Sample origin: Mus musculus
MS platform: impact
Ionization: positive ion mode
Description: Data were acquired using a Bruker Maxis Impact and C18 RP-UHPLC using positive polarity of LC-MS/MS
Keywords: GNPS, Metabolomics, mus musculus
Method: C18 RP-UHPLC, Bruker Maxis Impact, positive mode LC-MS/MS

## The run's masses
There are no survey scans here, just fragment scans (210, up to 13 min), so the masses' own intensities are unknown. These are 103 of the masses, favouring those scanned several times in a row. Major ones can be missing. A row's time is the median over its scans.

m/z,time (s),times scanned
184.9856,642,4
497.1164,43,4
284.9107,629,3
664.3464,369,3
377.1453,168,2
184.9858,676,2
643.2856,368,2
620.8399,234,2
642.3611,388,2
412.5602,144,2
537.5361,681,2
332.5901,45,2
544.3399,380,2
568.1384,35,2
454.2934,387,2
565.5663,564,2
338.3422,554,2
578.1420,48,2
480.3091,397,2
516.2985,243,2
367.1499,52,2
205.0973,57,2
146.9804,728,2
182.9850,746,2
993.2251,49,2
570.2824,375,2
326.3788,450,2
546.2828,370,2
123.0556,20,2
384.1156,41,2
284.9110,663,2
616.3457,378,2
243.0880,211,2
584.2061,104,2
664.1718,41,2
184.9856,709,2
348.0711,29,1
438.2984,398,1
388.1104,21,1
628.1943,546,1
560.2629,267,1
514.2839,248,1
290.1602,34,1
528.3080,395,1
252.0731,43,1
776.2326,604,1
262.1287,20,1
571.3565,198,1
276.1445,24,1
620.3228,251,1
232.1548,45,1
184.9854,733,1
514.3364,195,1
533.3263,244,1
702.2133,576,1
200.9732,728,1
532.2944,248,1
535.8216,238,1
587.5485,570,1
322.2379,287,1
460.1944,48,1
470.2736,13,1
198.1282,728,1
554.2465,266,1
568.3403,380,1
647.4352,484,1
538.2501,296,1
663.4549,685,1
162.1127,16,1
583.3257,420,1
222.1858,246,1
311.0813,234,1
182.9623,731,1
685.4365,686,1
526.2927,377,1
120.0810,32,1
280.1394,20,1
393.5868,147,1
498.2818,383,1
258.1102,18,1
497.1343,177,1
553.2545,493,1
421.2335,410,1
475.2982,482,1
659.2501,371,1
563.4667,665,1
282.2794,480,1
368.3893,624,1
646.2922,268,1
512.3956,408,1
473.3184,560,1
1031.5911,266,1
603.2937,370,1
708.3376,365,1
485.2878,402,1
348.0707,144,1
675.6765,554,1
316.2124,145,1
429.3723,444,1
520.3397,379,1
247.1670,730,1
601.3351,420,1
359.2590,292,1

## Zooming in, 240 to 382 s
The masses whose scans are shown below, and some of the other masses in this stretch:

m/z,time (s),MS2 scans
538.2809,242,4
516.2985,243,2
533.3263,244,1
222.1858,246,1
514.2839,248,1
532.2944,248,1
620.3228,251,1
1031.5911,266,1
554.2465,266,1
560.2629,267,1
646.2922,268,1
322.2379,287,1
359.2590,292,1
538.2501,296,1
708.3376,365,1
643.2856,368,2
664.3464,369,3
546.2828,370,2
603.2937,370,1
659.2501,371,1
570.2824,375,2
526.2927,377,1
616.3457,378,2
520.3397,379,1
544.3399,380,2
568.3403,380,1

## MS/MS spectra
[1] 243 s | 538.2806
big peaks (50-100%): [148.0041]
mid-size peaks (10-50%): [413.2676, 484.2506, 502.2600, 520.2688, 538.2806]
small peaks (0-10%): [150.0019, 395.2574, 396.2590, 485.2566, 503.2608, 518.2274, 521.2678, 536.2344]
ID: Neutral formula C26H45NO7S ([M+Na]+); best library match Taurocholic acid, SMILES CC(CCC(=O)NCCS(=O)(=O)O)C1CCC2C3C(O)CC4CC(O)CCC4(C)C3CC(O)C12C. The spectrum does not separate it from taurohyocholic acid (CC(CCC(=O)NCCS(=O)(=O)O)C1CCC2C3C(O)C(O)C4CC(O)CCC4(C)C3CCC12C).
Fragment ions: m/z 538.2806 C26H45NNaO7S+ (precursor); m/z 413.2676 C24H38NaO4+

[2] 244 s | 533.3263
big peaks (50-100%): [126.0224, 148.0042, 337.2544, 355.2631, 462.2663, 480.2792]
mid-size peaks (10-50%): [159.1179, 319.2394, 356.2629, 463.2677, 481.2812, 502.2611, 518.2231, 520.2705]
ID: Elutes with scan 1, and together they fit one molecule, C26H45NO7S, as [M+Na]+ there and [M+NH4]+ here. From this scan alone: Tentatively taurohyocholic acid, CC(CCC(=O)NCCS(=O)(=O)O)C1CCC2C3C(O)C(O)C4CC(O)CCC4(C)C3CCC12C (C26H45NO7S, [M+NH4]+). (p = 0.66).
Fragment ions: m/z 480.2792 C26H42NO5S+; m/z 462.2663 C26H40NO4S+; m/z 356.2629 C20H38NO2S+; m/z 355.2631 C24H35O2+; m/z 337.2544 C24H33O+; m/z 319.2394 C19H31N2O2+; m/z 159.1179 C12H15+; m/z 126.0224 C2H8NO3S+
Candidates for C26H45NO7S [M+NH4]+, with the chance of each: taurohyocholic acid, CC(CCC(=O)NCCS(=O)(=O)O)C1CCC2C3C(O)C(O)C4CC(O)CCC4(C)C3CCC12C (0.66); CC(CCC(=O)NCCS(=O)(=O)O)C1CCC2C3(O)CCC4CC(O)CCC4(C)C3CC(O)C12C (0.05); none of these (0.29)

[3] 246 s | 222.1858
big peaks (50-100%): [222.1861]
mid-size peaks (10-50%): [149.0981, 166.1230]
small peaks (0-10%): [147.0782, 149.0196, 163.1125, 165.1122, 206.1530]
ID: Best ion formula, uncertain: C14H24NO+.

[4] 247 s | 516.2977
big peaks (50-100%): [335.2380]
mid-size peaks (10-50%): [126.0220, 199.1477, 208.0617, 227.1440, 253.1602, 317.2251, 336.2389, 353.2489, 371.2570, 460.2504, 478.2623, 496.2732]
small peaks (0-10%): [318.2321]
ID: Appears at about the same time as scan 1, and the two masses fit one molecule, C26H45NO7S, as [M+Na]+ there and [M+H]+ here. [M+H]+ of C26H45NO7S; probably Taurocholic acid, CC(CCC(=O)NCCS(=O)(=O)O)C1CCC2C3C(O)CC4CC(O)CCC4(C)C3CC(O)C12C or a near isomer. (p = 0.83).
Fragment ions: m/z 371.2570 C24H35O3+; m/z 353.2489 C24H33O2+; m/z 335.2380 C24H31O+; m/z 227.1440 C16H19O+; m/z 199.1477 C15H19+; m/z 126.0220 C2H8NO3S+
Candidates for C26H45NO7S [M+H]+, with the chance of each: Taurocholic acid, CC(CCC(=O)NCCS(=O)(=O)O)C1CCC2C3C(O)CC4CC(O)CCC4(C)C3CC(O)C12C (0.06); CC(CCC(=O)NCCS(=O)(=O)O)C1CCC2C3(O)CCC4CC(O)CCC4(C)C3CC(O)C12C (0.06); CC(CCC(=O)O)C1CCC2C3C(O)CC4CC(O)CC(S(=O)(=O)CCN)C4(C)C3CC(O)C12C (0.06); none of these (0.82)

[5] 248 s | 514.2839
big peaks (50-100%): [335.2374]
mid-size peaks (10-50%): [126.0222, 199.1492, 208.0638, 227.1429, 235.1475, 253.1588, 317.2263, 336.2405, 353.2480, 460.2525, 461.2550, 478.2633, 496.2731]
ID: [M+H]+ of C26H43NO7S, probably 7-oxo-taurodeoxycholate, CC(CCC(=O)NCCS(=O)(=O)O)C1CCC2C3C(=O)CC4CC(O)CCC4(C)C3CC(O)C12C. (p = 0.70).
Fragment ions: m/z 496.2731 C26H42NO6S+; m/z 478.2633 C26H40NO5S+; m/z 460.2525 C26H38NO4S+; m/z 353.2480 C24H33O2+; m/z 335.2374 C24H31O+; m/z 317.2263 C24H29+; m/z 253.1588 C18H21O+; m/z 235.1475 C18H19+; m/z 227.1429 C16H19O+; m/z 208.0638 C7H14NO4S+ from *C(C)CCC(=O)NCCS(=O)(=O)O; m/z 199.1492 C15H19+; m/z 126.0222 C2H8NO3S+
Candidates for C26H43NO7S [M+H]+, with the chance of each: 7-oxo-taurodeoxycholate, CC(CCC(=O)NCCS(=O)(=O)O)C1CCC2C3C(=O)CC4CC(O)CCC4(C)C3CC(O)C12C (0.70); none of these (0.30)

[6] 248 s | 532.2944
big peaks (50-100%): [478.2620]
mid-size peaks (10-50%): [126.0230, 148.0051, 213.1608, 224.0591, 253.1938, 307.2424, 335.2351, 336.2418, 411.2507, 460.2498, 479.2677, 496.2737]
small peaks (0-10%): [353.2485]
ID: Best ion formula, uncertain: C26H46NO8S+. A better scan would help confirm this. (p = 0.78).
Fragment ions: m/z 496.2737 C26H42NO6S+; m/z 478.2620 C26H40NO5S+; m/z 460.2498 C23H40O7S+•; m/z 353.2485 C24H33O2+; m/z 307.2424 C23H31+; m/z 224.0591 C7H14NO5S+; m/z 126.0230 C2H8NO3S+
Candidates for C26H45NO8S [M+H]+, with the chance of each: CC(CCC(=O)NCCS(=O)(=O)O)C1CCC2C3C(O)CC4C(O)C(O)CCC4(C)C3CC(O)C12C (0.11); CCC12CCC(O)CC1C(O)C(O)C1C3CCC(C(C)CCC(=O)NCCS(=O)(=O)O)C3C(O)CC12 (0.05); none of these (0.84)

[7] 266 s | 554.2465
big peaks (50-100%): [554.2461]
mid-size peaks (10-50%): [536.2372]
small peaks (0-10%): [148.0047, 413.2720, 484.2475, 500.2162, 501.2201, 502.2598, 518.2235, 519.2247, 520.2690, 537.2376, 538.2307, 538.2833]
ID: Precursor loses H2O to 536.2372, 3 H2O to 500.2162.

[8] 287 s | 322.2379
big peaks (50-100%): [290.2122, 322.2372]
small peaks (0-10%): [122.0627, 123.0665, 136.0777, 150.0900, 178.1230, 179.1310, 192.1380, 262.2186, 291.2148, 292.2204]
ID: Likely formula C19H31NO3 ([M+H]+, ion C19H32NO3+). A better scan would help confirm this. (p = 0.91).
Fragment ions: m/z 322.2372 C19H32NO3+ (precursor); m/z 290.2122 C18H28NO2+; m/z 192.1380 C12H18NO+; m/z 179.1310 C11H17NO+•; m/z 178.1230 C11H16NO+
Candidates for C19H31NO3 [M+H]+, with the chance of each: Penicolinate D, COC(=O)c1ccc(CCCCCCCCCCC(C)O)cn1 (0.09); CCCCCCCCC1CCC(O)c2[nH]c(C)c(OC)c(=O)c21 (0.03); none of these (0.88)

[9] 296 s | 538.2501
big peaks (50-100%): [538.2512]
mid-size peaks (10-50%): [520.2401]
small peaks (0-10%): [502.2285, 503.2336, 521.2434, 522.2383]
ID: Precursor loses H2O to 520.2401, 2 H2O to 502.2285.

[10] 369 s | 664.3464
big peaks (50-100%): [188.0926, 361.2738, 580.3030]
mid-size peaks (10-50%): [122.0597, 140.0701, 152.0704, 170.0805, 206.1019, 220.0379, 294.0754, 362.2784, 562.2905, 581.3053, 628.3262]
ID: Likely formula C31H54NO12P ([M+H]+, ion C31H55NO12P+). (p = 0.81).
Fragment ions: m/z 628.3262 C31H51NO10P+; m/z 580.3030 C30H47NO8P+; m/z 562.2905 C27H47O10P+•; m/z 361.2738 C23H37O3+; m/z 294.0754 C17H12NO4+; m/z 220.0379 C7H11NO5P+; m/z 206.1019 C8H16NO5+; m/z 188.0926 C8H14NO4+; m/z 170.0805 C8H12NO3+; m/z 152.0704 C8H10NO2+; m/z 140.0701 C7H10NO2+; m/z 122.0597 C7H8NO+
Candidates for C31H54NO12P [M+H]+, with the chance of each: CCCCCC=CCC=CCC=CCC=CCCCC(=O)OC(CO)COP(=O)(O)OCCNCC1(O)OCC(O)C(O)C1O (in silico) (0.13); CCCCCC=CCC=CCC=CCC=CCCCC(=O)OCC(O)COP(=O)(O)OCCNCC1(O)OCC(O)C(O)C1O (in silico) (0.06); none of these (0.81)

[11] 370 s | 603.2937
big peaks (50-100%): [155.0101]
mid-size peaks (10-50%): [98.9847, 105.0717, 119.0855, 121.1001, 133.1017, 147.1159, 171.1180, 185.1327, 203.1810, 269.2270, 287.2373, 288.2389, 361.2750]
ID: Best ion formula, uncertain: C29H48O11P+. (p = 0.69).
Fragment ions: m/z 361.2750 C23H37O3+; m/z 287.2373 C20H31O+; m/z 269.2270 C20H29+; m/z 185.1327 C14H17+; m/z 171.1180 C13H15+; m/z 155.0101 C3H8O5P+; m/z 133.1017 C10H13+; m/z 119.0855 C9H11+; m/z 98.9847 H4O4P+

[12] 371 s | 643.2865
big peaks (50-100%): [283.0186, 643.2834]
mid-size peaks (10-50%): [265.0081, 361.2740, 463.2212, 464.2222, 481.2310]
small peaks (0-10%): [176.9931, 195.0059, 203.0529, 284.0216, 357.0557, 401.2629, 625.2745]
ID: A weak lead: LPI 20:4, C29H49O12P, [M+Na]+. (p = 0.57).
Fragment ions: m/z 643.2834 C29H49NaO12P+ (precursor); m/z 625.2745 C29H47NaO11P+; m/z 463.2212 C23H37NaO6P+; m/z 361.2740 C23H37O3+; m/z 357.0557 C9H19NaO11P+; m/z 283.0186 C6H13NaO9P+; m/z 265.0081 C6H11NaO8P+; m/z 203.0529 C6H12NaO6+; m/z 176.9931 C3H7NaO5P+

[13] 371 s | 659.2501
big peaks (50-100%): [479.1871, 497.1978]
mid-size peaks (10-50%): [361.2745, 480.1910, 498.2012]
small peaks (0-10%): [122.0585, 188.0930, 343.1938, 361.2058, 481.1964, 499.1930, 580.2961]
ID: Precursor loses C6H10O5 to 497.1978, C6H12O6 to 479.1871.

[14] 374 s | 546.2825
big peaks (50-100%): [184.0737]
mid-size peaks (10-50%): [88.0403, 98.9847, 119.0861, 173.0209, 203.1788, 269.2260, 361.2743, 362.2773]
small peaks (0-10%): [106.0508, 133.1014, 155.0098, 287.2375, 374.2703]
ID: A weak lead: LPS 20:4, C26H44NO9P, [M+H]+. (p = 0.58).
Fragment ions: m/z 374.2703 C23H36NO3+; m/z 361.2743 C23H37O3+; m/z 287.2375 C20H31O+; m/z 269.2260 C20H29+; m/z 203.1788 C15H23+; m/z 184.0737 C5H15NO4P+; m/z 173.0209 C3H10O6P+; m/z 155.0098 C3H8O5P+; m/z 133.1014 C10H13+; m/z 119.0861 C9H11+; m/z 106.0508 C3H8NO3+; m/z 98.9847 H4O4P+; m/z 88.0403 C3H6NO2+

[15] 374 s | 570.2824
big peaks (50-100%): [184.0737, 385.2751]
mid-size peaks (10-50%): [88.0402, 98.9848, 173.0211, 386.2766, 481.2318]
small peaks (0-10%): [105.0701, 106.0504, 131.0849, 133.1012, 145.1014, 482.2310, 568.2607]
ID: Probably LPS 22:6, C28H44NO9P, as [M+H]+. (p = 0.82).
Fragment ions: m/z 482.2310 C24H37NO7P+; m/z 385.2751 C25H37O3+; m/z 184.0737 C5H15NO4P+; m/z 173.0211 C3H10O6P+; m/z 145.1014 C11H13+; m/z 133.1012 C10H13+; m/z 131.0849 C10H11+; m/z 106.0504 C3H8NO3+; m/z 105.0701 C8H9+; m/z 98.9848 H4O4P+; m/z 88.0402 C3H6NO2+

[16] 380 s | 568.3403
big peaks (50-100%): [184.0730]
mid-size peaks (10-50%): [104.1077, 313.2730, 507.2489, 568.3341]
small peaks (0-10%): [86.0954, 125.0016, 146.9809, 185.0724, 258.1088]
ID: Probably LPC 22:6, C30H50NO7P, as [M+H]+. (p = 0.82).
Fragment ions: m/z 568.3341 C30H51NO7P+ (precursor); m/z 313.2730 C19H37O3+; m/z 184.0730 C5H15NO4P+; m/z 104.1077 C5H14NO+

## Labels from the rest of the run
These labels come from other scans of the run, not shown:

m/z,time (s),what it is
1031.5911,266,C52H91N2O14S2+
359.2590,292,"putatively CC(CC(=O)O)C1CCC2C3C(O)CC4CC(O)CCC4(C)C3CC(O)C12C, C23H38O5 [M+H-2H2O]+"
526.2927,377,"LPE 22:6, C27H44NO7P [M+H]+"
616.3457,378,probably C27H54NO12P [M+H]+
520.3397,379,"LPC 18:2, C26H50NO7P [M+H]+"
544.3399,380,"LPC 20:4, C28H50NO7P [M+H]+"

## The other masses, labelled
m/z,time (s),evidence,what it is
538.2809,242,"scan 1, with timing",probably [M+Na]+ of the molecule that gives 516.2985 (likely Taurocholic acid or an isomer)
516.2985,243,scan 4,"likely Taurocholic acid or an isomer, C26H45NO7S [M+H]+"
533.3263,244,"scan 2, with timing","tentatively taurohyocholic acid, C26H45NO7S [M+NH4]+, though it may just be [M+NH4]+ of the molecule that gives 516.2985 (likely Taurocholic acid or an isomer)"
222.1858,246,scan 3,tentatively C14H24NO+
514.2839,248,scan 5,"likely 7-oxo-taurodeoxycholate, C26H43NO7S [M+H]+"
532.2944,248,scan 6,tentatively C26H46NO8S+
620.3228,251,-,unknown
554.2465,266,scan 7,unknown
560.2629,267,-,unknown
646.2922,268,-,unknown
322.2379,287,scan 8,probably C19H31NO3 [M+H]+
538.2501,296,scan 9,unknown
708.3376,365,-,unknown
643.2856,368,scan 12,"tentatively LPI 20:4, C29H49O12P [M+Na]+"
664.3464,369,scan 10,probably C31H54NO12P [M+H]+
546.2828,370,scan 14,"tentatively LPS 20:4, C26H44NO9P [M+H]+"
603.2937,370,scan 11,tentatively C29H48O11P+
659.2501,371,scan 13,unknown
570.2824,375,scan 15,"likely LPS 22:6, C28H44NO9P [M+H]+"
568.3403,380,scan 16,"likely LPC 22:6, C30H50NO7P [M+H]+"

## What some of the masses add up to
- At 243 s, 2 masses probably come from one molecule, likely Taurocholic acid or an isomer (C26H45NO7S): 516.2985 [M+H]+ and 538.2809 [M+Na]+.